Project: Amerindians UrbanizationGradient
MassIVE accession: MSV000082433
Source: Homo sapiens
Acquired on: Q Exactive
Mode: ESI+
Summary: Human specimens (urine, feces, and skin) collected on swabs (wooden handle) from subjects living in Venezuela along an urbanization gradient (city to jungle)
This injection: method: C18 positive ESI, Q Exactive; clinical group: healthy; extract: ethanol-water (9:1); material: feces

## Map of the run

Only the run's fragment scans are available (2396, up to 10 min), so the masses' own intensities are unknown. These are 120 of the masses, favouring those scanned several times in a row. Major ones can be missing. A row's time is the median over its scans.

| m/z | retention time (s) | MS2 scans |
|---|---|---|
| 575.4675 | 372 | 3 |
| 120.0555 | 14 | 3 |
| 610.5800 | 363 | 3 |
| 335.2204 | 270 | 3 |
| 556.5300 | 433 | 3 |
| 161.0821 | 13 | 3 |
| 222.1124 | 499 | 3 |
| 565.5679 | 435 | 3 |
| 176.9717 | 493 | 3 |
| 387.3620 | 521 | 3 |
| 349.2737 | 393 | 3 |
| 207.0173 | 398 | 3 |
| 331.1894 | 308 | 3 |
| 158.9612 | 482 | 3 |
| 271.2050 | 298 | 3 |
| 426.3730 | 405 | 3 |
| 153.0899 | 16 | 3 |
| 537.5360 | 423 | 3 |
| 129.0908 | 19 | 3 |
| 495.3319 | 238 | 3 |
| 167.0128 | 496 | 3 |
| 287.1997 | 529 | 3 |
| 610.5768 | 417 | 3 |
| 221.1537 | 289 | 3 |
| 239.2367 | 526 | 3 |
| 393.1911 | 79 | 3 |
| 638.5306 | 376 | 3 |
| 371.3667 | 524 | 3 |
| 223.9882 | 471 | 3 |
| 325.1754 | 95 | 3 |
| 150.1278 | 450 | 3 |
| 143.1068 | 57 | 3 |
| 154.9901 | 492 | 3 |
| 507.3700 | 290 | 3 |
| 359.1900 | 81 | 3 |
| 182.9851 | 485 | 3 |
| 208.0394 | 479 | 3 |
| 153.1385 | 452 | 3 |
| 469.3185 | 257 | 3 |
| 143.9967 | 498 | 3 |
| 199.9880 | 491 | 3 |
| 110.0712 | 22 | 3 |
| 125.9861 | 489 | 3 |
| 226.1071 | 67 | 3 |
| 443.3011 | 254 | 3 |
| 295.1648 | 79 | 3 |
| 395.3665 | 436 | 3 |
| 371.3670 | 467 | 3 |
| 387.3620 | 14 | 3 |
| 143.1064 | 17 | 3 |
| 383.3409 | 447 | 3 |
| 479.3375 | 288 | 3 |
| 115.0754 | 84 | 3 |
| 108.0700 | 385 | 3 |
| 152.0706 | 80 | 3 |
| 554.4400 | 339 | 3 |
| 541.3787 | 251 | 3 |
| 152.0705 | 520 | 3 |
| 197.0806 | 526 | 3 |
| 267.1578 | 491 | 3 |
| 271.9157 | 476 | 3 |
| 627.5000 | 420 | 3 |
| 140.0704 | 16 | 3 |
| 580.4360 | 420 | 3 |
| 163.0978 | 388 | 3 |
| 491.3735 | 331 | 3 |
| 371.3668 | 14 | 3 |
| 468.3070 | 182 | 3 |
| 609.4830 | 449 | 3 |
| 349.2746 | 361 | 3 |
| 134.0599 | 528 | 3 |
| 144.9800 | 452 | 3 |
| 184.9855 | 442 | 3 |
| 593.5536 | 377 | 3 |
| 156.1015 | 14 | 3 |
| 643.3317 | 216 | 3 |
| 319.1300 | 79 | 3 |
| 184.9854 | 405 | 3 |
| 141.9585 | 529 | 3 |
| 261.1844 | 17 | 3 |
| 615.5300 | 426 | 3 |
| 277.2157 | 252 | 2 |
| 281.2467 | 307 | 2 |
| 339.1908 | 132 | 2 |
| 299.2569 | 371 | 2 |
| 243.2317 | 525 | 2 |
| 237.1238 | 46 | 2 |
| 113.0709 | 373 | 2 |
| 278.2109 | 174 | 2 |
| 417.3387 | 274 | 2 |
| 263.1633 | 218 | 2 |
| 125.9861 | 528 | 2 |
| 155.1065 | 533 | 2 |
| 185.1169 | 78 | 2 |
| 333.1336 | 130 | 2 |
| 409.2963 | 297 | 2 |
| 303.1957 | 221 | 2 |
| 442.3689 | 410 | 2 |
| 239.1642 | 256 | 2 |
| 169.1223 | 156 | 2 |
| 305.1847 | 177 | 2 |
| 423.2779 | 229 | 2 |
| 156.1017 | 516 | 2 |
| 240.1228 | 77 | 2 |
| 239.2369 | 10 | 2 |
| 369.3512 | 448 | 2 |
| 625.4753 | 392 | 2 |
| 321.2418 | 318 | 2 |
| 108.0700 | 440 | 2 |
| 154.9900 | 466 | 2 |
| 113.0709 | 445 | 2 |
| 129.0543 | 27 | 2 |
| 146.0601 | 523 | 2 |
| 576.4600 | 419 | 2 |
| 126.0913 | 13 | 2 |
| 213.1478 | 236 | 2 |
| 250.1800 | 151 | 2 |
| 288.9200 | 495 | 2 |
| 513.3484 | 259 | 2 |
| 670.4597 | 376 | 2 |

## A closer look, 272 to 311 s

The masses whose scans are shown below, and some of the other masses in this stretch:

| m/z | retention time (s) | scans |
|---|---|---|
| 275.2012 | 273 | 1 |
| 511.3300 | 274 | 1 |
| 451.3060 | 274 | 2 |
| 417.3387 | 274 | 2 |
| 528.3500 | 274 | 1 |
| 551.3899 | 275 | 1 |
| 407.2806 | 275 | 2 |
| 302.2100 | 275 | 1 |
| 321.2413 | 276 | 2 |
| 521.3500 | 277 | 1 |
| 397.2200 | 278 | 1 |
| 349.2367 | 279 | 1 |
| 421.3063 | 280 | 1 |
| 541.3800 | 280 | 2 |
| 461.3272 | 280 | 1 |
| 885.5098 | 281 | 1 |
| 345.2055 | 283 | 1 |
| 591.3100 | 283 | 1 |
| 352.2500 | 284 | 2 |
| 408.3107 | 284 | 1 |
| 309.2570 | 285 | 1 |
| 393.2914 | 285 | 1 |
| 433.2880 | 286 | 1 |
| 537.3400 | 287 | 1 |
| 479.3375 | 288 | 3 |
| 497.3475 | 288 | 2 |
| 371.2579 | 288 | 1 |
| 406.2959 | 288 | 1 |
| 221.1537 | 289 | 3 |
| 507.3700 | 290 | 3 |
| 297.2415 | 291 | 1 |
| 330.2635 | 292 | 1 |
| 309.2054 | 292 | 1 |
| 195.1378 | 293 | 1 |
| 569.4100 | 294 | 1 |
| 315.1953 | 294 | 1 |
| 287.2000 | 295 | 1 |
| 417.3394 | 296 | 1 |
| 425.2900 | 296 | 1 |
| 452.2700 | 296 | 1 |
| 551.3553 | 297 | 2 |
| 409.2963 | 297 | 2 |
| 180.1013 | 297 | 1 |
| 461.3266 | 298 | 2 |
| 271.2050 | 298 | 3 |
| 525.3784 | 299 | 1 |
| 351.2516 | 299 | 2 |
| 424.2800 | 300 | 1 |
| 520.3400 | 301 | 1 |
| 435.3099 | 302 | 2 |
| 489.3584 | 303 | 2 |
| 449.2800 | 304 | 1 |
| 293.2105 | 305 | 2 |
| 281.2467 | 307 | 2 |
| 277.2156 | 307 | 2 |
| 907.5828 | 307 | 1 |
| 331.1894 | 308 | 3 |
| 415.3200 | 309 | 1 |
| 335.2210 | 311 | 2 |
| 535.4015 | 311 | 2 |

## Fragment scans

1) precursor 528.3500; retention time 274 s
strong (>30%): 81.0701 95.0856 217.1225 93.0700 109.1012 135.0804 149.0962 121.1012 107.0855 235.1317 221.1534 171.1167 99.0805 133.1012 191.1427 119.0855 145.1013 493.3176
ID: Composition C28H50NO8+; not identified further.
Peak formulas, by exact mass:
81.0701: C6H9+
93.0700: C7H9+
95.0856: C7H11+
99.0805: C6H11O+
107.0855: C8H11+
109.1012: C8H13+
119.0855: C9H11+
133.1012: C10H13+
135.0804: C9H11O+
145.1013: C11H13+
149.0962: C10H13O+
171.1167: C13H15+
191.1427: C13H19O+
217.1225: C14H17O2+
221.1534: C14H21O2+
235.1317: C14H19O3+
493.3176: C28H45O7+ (loss of H2O + NH3)

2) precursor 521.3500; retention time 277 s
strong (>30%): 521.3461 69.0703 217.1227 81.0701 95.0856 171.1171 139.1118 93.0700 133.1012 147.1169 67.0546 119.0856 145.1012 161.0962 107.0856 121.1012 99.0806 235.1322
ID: Composition C30H49O7+; not identified further. Another ion of the same compound would help confirm this.
Peak formulas, by exact mass:
67.0546: C5H7+
69.0703: C5H9+
81.0701: C6H9+
93.0700: C7H9+
95.0856: C7H11+
99.0806: C6H11O+
107.0856: C8H11+
119.0856: C9H11+
133.1012: C10H13+
139.1118: C9H15O+
145.1012: C11H13+
147.1169: C11H15+
161.0962: C11H13O+
171.1171: C13H15+
217.1227: C14H17O2+
235.1322: C14H19O3+
521.3461: C30H49O7+ precursor

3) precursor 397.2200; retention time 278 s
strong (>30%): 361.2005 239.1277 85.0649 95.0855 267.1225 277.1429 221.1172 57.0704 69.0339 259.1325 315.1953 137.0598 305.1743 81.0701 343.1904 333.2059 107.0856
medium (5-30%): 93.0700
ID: C21H33O7+; most likely C21H32O7 as [M+H]+. No structure assigned.
Peak formulas, by exact mass:
57.0704: C4H9+
69.0339: C4H5O+
81.0701: C6H9+
85.0649: C5H9O+
93.0700: C7H9+
95.0855: C7H11+
107.0856: C8H11+
137.0598: C8H9O2+
221.1172: C13H17O3+ (loss of C8H16O4)
239.1277: C13H19O4+ (loss of C8H14O3)
267.1225: C14H19O5+ (loss of C7H14O2)
277.1429: C16H21O4+ (loss of C5H12O3)
305.1743: C18H25O4+ (loss of C3H8O3)
315.1953: C20H27O3+
333.2059: C20H29O4+ (loss of CH2O2 + H2O)
343.1904: C21H27O4+ (loss of 3 H2O)
361.2005: C21H29O5+ (loss of 2 H2O)

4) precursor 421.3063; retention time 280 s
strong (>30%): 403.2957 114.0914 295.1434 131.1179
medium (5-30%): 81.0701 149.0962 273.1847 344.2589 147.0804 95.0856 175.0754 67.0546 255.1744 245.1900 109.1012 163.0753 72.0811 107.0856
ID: Composition C27H42NaO2+; not identified further. Another ion of the same compound would help confirm this.
Peak formulas, by exact mass:
67.0546: C5H7+
81.0701: C6H9+
95.0856: C7H11+
107.0856: C8H11+
109.1012: C8H13+
147.0804: C10H11O+
149.0962: C10H13O+
163.0753: C10H11O2+
175.0754: C11H11O2+
245.1900: C17H25O+ (loss of C10H17NaO)
255.1744: C18H23O+ (loss of C9H19NaO)
403.2957: C27H40NaO+ (loss of H2O)

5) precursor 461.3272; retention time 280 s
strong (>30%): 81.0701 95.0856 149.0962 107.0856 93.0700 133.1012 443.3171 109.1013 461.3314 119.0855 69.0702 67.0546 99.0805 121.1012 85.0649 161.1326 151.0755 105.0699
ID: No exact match. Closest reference: 2alpha,3beta,12alpha,21,24(R),25-Hexahydroxylanost-8-ene, CC(C)(O)C(O)CCC(CO)C1CCC2(C)C3=C(CC(O)C12C)C1(C)CC(O)C(O)C(C)(C)C1CC3 ([M+H-H2O]+ 491.3731), shifted by -30.0470 (-C2H6). Ion formula C28H45O5+. The scaffold is a hypothesis.
Peak formulas, by exact mass:
67.0546: C5H7+
69.0702: C5H9+
81.0701: C6H9+
93.0700: C7H9+
95.0856: C7H11+
105.0699: C8H9+
107.0856: C8H11+
109.1013: C8H13+
119.0855: C9H11+
133.1012: C10H13+
461.3314: C28H45O5+ precursor

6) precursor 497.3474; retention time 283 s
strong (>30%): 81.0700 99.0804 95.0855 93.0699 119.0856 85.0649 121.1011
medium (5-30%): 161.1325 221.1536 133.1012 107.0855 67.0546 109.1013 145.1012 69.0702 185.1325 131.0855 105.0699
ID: Formula C28H48O7 ([M+H]+), rings plus double bonds: 5. No structure assigned.
Peak formulas, by exact mass:
67.0546: C5H7+
69.0702: C5H9+
81.0700: C6H9+
85.0649: C5H9O+
93.0699: C7H9+
95.0855: C7H11+
99.0804: C6H11O+
105.0699: C8H9+
107.0855: C8H11+
109.1013: C8H13+
119.0856: C9H11+
131.0855: C10H11+
133.1012: C10H13+
145.1012: C11H13+
161.1325: C12H17+
185.1325: C14H17+
221.1536: C14H21O2+

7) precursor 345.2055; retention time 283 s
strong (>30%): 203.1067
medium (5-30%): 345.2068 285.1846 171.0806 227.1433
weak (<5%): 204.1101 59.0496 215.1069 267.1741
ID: C21H29O4+; most likely C21H28O4 as [M+H]+. No structure assigned.
Chance of each structure for C21H28O4 [M+H]+:
Methyl 15-hydroxy-7-oxodehydroabietate, COC(=O)C1(C)CCCC2(C)c3ccc(C(C)(C)O)cc3C(=O)CC12: 0.38
COC(=O)C1(C)CCCC2(C)c3cc(OC)c(C(C)=O)cc3CCC12: 0.27
COC(=O)C1(C)CCCC2(C)c3cc(O)c(C(C)C)cc3C(=O)CC12: 0.05
something else: 0.30
Peak formulas, by exact mass:
59.0496: C3H7O+
171.0806: C12H11O+ (loss of C9H18O3)
203.1067: C13H15O2+ (loss of C8H14O2)
215.1069: C14H15O2+ (loss of C7H14O2)
227.1433: C16H19O+ (loss of C5H10O3)
285.1846: C19H25O2+ (loss of C2H4O2)
345.2068: C21H29O4+ precursor

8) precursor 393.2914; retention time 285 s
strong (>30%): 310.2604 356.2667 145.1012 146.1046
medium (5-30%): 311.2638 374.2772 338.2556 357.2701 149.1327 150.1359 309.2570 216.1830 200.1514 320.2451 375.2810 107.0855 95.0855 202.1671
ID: Low-mass fragments fit 149.1327 C11H17+, 145.1012 C11H13+, 107.0855 C8H11+, 95.0855 C7H11+. No formula scored well. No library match.

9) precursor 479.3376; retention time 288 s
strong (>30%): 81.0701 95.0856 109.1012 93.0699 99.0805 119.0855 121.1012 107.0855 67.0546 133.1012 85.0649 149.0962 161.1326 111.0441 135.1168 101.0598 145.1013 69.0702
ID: Appears at about the same time as scan 6, and together they fit one molecule, C28H48O7, as [M+H]+ there and [M+H-H2O]+ here. The ion is then C28H47O6+.
Peak formulas, by exact mass:
67.0546: C5H7+
69.0702: C5H9+
81.0701: C6H9+
85.0649: C5H9O+
93.0699: C7H9+
95.0856: C7H11+
99.0805: C6H11O+
101.0598: C5H9O2+
107.0855: C8H11+
109.1012: C8H13+
111.0441: C6H7O2+
119.0855: C9H11+
133.1012: C10H13+
135.1168: C10H15+
145.1013: C11H13+
149.0962: C10H13O+
161.1326: C12H17+

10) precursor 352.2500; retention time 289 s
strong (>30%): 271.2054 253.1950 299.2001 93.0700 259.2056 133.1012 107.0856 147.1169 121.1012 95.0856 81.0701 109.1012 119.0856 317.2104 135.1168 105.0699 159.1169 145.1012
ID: C20H34NO4+; most likely C20H30O4 as [M+NH4]+. No structure assigned.
Peak formulas, by exact mass:
81.0701: C6H9+
93.0700: C7H9+
95.0856: C7H11+
105.0699: C8H9+
107.0856: C8H11+
109.1012: C8H13+
119.0856: C9H11+
133.1012: C10H13+
135.1168: C10H15+
145.1012: C11H13+
147.1169: C11H15+
159.1169: C12H15+ (loss of C8H19NO4)
253.1950: C19H25+
259.2056: C18H27O+ (loss of C2H7NO3)
271.2054: C19H27O+
299.2001: C20H27O2+ (loss of 2 H2O + NH3)
317.2104: C20H29O3+ (loss of H2O + NH3)

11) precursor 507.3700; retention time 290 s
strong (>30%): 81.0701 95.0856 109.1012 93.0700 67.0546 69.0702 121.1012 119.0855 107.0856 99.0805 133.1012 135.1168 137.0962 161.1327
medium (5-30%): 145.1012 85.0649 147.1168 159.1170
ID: Composition C30H51O6+; not identified further.
Peak formulas, by exact mass:
67.0546: C5H7+
69.0702: C5H9+
81.0701: C6H9+
85.0649: C5H9O+
93.0700: C7H9+
95.0856: C7H11+
99.0805: C6H11O+
107.0856: C8H11+
109.1012: C8H13+
119.0855: C9H11+
133.1012: C10H13+
135.1168: C10H15+
137.0962: C9H13O+
145.1012: C11H13+
147.1168: C11H15+
159.1170: C12H15+
161.1327: C12H17+

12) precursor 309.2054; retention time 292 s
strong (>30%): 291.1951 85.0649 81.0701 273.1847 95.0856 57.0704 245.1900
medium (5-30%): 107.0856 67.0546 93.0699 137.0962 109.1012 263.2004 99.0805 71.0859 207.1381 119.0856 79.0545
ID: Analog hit: FA 18:2;O3 | [M+H-2H2O]+ | delta +15.9949 | +O. That gives C18H29O4+. Likely change: an extra oxygen (hydroxylated or oxidized form). The formula is firmer than the structure.
Peak formulas, by exact mass:
67.0546: C5H7+
79.0545: C6H7+
81.0701: C6H9+
85.0649: C5H9O+
93.0699: C7H9+
95.0856: C7H11+
99.0805: C6H11O+
107.0856: C8H11+
109.1012: C8H13+
119.0856: C9H11+ (loss of C9H18O4)
137.0962: C9H13O+ (loss of C9H16O3)
245.1900: C17H25O+ (loss of CH2O2 + H2O)
263.2004: C17H27O2+ (loss of CH2O2)
273.1847: C18H25O2+ (loss of 2 H2O)
291.1951: C18H27O3+ (loss of H2O)

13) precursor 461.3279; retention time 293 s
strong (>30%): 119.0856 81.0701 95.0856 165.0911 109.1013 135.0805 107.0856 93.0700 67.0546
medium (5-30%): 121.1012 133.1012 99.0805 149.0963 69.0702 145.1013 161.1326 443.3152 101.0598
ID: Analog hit: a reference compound | CCOC(=O)CCC(C)C1CCC2C3CCC4CC(O)CCC4(C)C3CC(O)C12C | [M+H-H2O]+ | delta +58.0055 | +C2H2O2. That gives C28H45O5+. Treat the relationship as a lead only.
Peak formulas, by exact mass:
67.0546: C5H7+
69.0702: C5H9+
81.0701: C6H9+
93.0700: C7H9+
95.0856: C7H11+
101.0598: C5H9O2+
107.0856: C8H11+
109.1013: C8H13+
119.0856: C9H11+
133.1012: C10H13+
145.1013: C11H13+
149.0963: C10H13O+
161.1326: C12H17+
165.0911: C10H13O2+
443.3152: C28H43O4+ (loss of H2O)

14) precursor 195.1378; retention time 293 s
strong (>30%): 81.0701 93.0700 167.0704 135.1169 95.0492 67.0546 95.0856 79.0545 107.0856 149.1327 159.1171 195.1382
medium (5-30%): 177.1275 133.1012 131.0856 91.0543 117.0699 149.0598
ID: Composition C12H19O2+; not identified further.
Peak formulas, by exact mass:
67.0546: C5H7+ (loss of C7H12O2)
79.0545: C6H7+ (loss of C6H12O2)
81.0701: C6H9+ (loss of C6H10O2)
91.0543: C7H7+ (loss of C5H12O2)
93.0700: C7H9+ (loss of C5H10O2)
95.0492: C6H7O+ (loss of C6H12O)
95.0856: C7H11+ (loss of C5H8O2)
107.0856: C8H11+ (loss of C4H8O2)
117.0699: C9H9+
131.0856: C10H11+
133.1012: C10H13+ (loss of C2H6O2)
135.1169: C10H15+ (loss of C2H4O2)
149.1327: C11H17+ (loss of CH2O2)
159.1171: C12H15+ (loss of 2 H2O)
177.1275: C12H17O+ (loss of H2O)
195.1382: C12H19O2+ precursor

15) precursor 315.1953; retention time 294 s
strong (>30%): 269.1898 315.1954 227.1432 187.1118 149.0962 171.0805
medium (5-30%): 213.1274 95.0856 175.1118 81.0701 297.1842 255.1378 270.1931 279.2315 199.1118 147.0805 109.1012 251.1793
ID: Level 3: related to the [M+H-H2O]+ ion of 9-hydroxy-1,4a-dimethyl-7-propan-2-yl-2,3,4,9,10,10a-hexahydrophenanthrene-1-carboxylic acid, CC(C)c1ccc2c(c1)C(O)CC1C(C)(C(=O)O)CCCC21C, with +O (+15.9949 Da). Ion formula C20H27O3+. The scaffold is a hypothesis.
Peak formulas, by exact mass:
95.0856: C7H11+
147.0805: C10H11O+ (loss of C10H16O2)
149.0962: C10H13O+ (loss of C10H14O2)
171.0805: C12H11O+ (loss of C8H16O2)
175.1118: C12H15O+ (loss of C8H12O2)
187.1118: C13H15O+ (loss of C7H12O2)
199.1118: C14H15O+ (loss of C6H12O2)
213.1274: C15H17O+ (loss of C5H10O2)
227.1432: C16H19O+ (loss of C4H8O2)
255.1378: C17H19O2+ (loss of C3H8O)
269.1898: C19H25O+ (loss of CH2O2)
297.1842: C20H25O2+ (loss of H2O)
315.1954: C20H27O3+ precursor

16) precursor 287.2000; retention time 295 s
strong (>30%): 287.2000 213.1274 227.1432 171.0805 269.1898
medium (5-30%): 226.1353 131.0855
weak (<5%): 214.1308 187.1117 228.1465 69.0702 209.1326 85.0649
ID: Composition C19H27O2+; not identified further.
Peak formulas, by exact mass:
69.0702: C5H9+
85.0649: C5H9O+
131.0855: C10H11+ (loss of C9H16O2)
171.0805: C12H11O+ (loss of C7H16O)
187.1117: C13H15O+ (loss of C6H12O)
209.1326: C16H17+
213.1274: C15H17O+ (loss of C4H10O)
227.1432: C16H19O+ (loss of C3H8O)
269.1898: C19H25O+ (loss of H2O)
287.2000: C19H27O2+ precursor

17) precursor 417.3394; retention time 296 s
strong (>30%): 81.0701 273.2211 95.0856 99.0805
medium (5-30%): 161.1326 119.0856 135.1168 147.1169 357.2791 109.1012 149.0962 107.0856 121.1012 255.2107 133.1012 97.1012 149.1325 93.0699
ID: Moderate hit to Tigogenin, C1CC2CC(O)CCC2(C)C2CCC3(C)C(CC4OC5(CCC(C)CO5)C(C)C43)C12; C27H44O3 as [M+H]+. The formula is firmer than the structure.
Peak formulas, by exact mass:
81.0701: C6H9+
93.0699: C7H9+
95.0856: C7H11+
107.0856: C8H11+
109.1012: C8H13+
119.0856: C9H11+
133.1012: C10H13+
135.1168: C10H15+
147.1169: C11H15+
149.1325: C11H17+
161.1326: C12H17+
255.2107: C19H27+ (loss of C8H18O3)
273.2211: C19H29O+ (loss of C8H16O2)

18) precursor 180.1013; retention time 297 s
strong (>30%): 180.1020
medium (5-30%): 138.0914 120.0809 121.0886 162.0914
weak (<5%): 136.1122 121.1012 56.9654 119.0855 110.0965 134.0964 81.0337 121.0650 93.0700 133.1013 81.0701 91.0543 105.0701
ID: Composition C10H14NO2+; not identified further.
Peak formulas, by exact mass:
81.0337: C5H5O+ (loss of C5H9NO)
81.0701: C6H9+ (loss of C4H5NO2)
91.0543: C7H7+ (loss of C3H7NO2)
93.0700: C7H9+ (loss of C3H5NO2)
105.0701: C8H9+ (loss of C2H5NO2)
110.0965: C7H12N+ (loss of C3H2O2)
119.0855: C9H11+ (loss of CH3NO2)
120.0809: C8H10N+ (loss of C2H4O2)
121.0650: C8H9O+ (loss of C2H5NO)
134.0964: C9H12N+ (loss of CH2O2)
136.1122: C9H14N+ (loss of CO2)
138.0914: C8H12NO+ (loss of C2H2O)
162.0914: C10H12NO+ (loss of H2O)
180.1020: C10H14NO2+ precursor

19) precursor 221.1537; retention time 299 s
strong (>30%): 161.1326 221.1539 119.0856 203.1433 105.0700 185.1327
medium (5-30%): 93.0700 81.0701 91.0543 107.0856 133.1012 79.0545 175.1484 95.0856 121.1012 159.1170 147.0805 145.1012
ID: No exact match. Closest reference: Walleminone, C=C1CC(O)C(O)C(C)C(=O)CC2C1CC2(C)C ([M+H-H2O]+ 235.1693), shifted by -14.0157 (-CH2). Ion formula C14H21O2+. Treat the relationship as a lead only.
Peak formulas, by exact mass:
79.0545: C6H7+ (loss of C8H14O2)
81.0701: C6H9+ (loss of C8H12O2)
91.0543: C7H7+ (loss of C7H14O2)
93.0700: C7H9+ (loss of C7H12O2)
95.0856: C7H11+ (loss of C7H10O2)
105.0700: C8H9+ (loss of C6H12O2)
107.0856: C8H11+ (loss of C6H10O2)
119.0856: C9H11+ (loss of C5H10O2)
133.1012: C10H13+ (loss of C4H8O2)
145.1012: C11H13+ (loss of C3H8O2)
147.0805: C10H11O+ (loss of C4H10O)
159.1170: C12H15+ (loss of C2H6O2)
161.1326: C12H17+ (loss of C2H4O2)
175.1484: C13H19+ (loss of CH2O2)
185.1327: C14H17+ (loss of 2 H2O)
203.1433: C14H19O+ (loss of H2O)
221.1539: C14H21O2+ precursor

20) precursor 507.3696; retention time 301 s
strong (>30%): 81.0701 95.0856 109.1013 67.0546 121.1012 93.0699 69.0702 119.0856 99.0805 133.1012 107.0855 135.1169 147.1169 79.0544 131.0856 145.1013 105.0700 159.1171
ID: Composition C30H51O6+; not identified further.
Peak formulas, by exact mass:
67.0546: C5H7+
69.0702: C5H9+
79.0544: C6H7+
81.0701: C6H9+
93.0699: C7H9+
95.0856: C7H11+
99.0805: C6H11O+
105.0700: C8H9+
107.0855: C8H11+
109.1013: C8H13+
119.0856: C9H11+
131.0856: C10H11+
133.1012: C10H13+
135.1169: C10H15+
145.1013: C11H13+
147.1169: C11H15+
159.1171: C12H15+

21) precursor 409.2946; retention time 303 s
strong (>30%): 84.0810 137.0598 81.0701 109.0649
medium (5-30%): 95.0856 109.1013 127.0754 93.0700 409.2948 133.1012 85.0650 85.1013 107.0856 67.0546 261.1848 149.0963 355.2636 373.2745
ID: Mass differences fit 2 H2O to 373.2745, 3 H2O to 355.2636. Low-mass fragments fit 133.1012 C10H13+, 109.1013 C8H13+, 107.0856 C8H11+, 95.0856 C7H11+, 93.0700 C7H9+, 85.1013 C6H13+, 84.0810 C5H10N+, 81.0701 C6H9+, 67.0546 C5H7+. No formula scored well. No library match.

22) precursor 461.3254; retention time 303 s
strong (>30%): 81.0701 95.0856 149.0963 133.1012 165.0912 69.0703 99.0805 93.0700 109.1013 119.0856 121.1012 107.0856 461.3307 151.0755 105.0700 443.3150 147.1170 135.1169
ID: Composition C28H45O5+; not identified further. This scan alone may not settle the call.
Peak formulas, by exact mass:
69.0703: C5H9+
81.0701: C6H9+
93.0700: C7H9+
95.0856: C7H11+
99.0805: C6H11O+
105.0700: C8H9+
107.0856: C8H11+
109.1013: C8H13+
119.0856: C9H11+
133.1012: C10H13+
135.1169: C10H15+
147.1170: C11H15+
149.0963: C10H13O+
151.0755: C9H11O2+
165.0912: C10H13O2+
443.3150: C28H43O4+ (loss of H2O)
461.3307: C28H45O5+ precursor

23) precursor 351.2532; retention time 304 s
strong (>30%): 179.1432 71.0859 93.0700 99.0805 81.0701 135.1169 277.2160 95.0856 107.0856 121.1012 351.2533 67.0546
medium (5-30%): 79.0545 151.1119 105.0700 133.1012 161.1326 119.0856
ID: Composition C21H35O4+; not identified further.
Peak formulas, by exact mass:
67.0546: C5H7+
71.0859: C5H11+
79.0545: C6H7+
81.0701: C6H9+
93.0700: C7H9+
95.0856: C7H11+
99.0805: C6H11O+
105.0700: C8H9+
107.0856: C8H11+
119.0856: C9H11+
133.1012: C10H13+
135.1169: C10H15+
151.1119: C10H15O+
161.1326: C12H17+ (loss of C9H18O4)
179.1432: C12H19O+ (loss of C9H16O3)
277.2160: C18H29O2+ (loss of C3H6O2)
351.2533: C21H35O4+ precursor

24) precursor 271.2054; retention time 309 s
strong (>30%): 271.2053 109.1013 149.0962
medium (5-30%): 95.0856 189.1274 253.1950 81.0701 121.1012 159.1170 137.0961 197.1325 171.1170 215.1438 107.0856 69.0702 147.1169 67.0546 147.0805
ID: Composition C19H27O+; not identified further.
Peak formulas, by exact mass:
67.0546: C5H7+
69.0702: C5H9+
81.0701: C6H9+ (loss of C13H18O)
95.0856: C7H11+ (loss of C12H16O)
107.0856: C8H11+ (loss of C11H16O)
109.1013: C8H13+ (loss of C11H14O)
137.0961: C9H13O+ (loss of C10H14)
147.0805: C10H11O+ (loss of C9H16)
147.1169: C11H15+ (loss of C8H12O)
149.0962: C10H13O+ (loss of C9H14)
159.1170: C12H15+ (loss of C7H12O)
171.1170: C13H15+ (loss of C6H12O)
189.1274: C13H17O+ (loss of C6H10)
197.1325: C15H17+ (loss of C4H10O)
215.1438: C15H19O+ (loss of C4H8)
253.1950: C19H25+ (loss of H2O)
271.2053: C19H27O+ precursor

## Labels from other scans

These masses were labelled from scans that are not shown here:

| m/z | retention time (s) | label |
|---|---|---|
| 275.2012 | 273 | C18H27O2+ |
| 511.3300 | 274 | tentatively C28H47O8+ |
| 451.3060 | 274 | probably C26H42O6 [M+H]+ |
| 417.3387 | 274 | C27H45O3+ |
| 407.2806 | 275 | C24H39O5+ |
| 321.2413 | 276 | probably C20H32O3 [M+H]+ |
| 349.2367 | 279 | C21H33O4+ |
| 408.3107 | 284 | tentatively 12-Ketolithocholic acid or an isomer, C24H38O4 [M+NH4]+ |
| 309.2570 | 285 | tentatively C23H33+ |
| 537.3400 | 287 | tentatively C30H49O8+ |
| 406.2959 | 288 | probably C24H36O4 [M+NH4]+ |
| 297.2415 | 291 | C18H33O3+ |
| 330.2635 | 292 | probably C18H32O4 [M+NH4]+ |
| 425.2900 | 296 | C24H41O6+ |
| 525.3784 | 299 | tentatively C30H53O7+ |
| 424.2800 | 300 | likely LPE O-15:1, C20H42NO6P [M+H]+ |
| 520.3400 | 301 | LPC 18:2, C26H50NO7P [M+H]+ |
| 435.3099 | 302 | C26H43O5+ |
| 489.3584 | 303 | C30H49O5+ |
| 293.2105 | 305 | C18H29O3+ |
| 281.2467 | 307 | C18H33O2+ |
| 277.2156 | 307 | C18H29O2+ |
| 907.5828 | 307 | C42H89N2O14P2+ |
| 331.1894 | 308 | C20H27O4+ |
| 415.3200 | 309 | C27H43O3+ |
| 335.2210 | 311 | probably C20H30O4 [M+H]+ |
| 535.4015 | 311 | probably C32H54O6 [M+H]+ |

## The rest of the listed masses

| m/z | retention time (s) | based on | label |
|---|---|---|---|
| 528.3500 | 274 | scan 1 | C28H50NO8+ |
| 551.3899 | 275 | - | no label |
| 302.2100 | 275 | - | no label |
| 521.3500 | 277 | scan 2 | probably C30H49O7+ |
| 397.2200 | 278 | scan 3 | probably C21H32O7 [M+H]+ |
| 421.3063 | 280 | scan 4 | probably C27H42NaO2+ |
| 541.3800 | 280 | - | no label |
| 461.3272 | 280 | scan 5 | C28H45O5+ |
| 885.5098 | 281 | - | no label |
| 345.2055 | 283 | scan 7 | probably C21H28O4 [M+H]+ |
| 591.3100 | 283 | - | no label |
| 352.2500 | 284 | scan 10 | probably C20H30O4 [M+NH4]+ |
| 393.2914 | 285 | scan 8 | no label |
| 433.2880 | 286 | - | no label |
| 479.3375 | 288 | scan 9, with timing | probably [M+H-H2O]+ of the molecule that gives 497.3475 (C28H48O7) |
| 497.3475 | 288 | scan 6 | probably C28H48O7 [M+H]+ |
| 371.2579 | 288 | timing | probably [M+H-H2O]+ of the molecule that gives 406.2959 (C24H36O4) |
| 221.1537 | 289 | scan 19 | C14H21O2+ |
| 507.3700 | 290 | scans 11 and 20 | C30H51O6+ |
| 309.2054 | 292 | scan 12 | C18H29O4+ |
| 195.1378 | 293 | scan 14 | C12H19O2+ |
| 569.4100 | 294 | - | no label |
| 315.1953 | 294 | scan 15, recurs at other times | C20H27O3+ (perhaps background, or a peak's tail) |
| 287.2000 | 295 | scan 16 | C19H27O2+ |
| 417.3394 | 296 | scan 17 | tentatively Tigogenin or an isomer, C27H44O3 [M+H]+ |
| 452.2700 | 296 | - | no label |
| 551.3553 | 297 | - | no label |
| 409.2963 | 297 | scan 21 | no label |
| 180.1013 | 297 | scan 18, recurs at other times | C10H14NO2+ (perhaps background, or a peak's tail) |
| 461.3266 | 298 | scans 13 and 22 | C28H45O5+ |
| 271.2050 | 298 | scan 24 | C19H27O+ |
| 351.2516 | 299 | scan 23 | C21H35O4+ |
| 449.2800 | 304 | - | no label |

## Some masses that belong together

- At 288 s, 2 masses probably come from one molecule, C28H48O7: 497.3475 [M+H]+ and 479.3375 [M+H-H2O]+.
- At 288 s, 2 masses probably come from one molecule, C24H36O4: 406.2959 [M+NH4]+ and 371.2579 [M+H-H2O]+.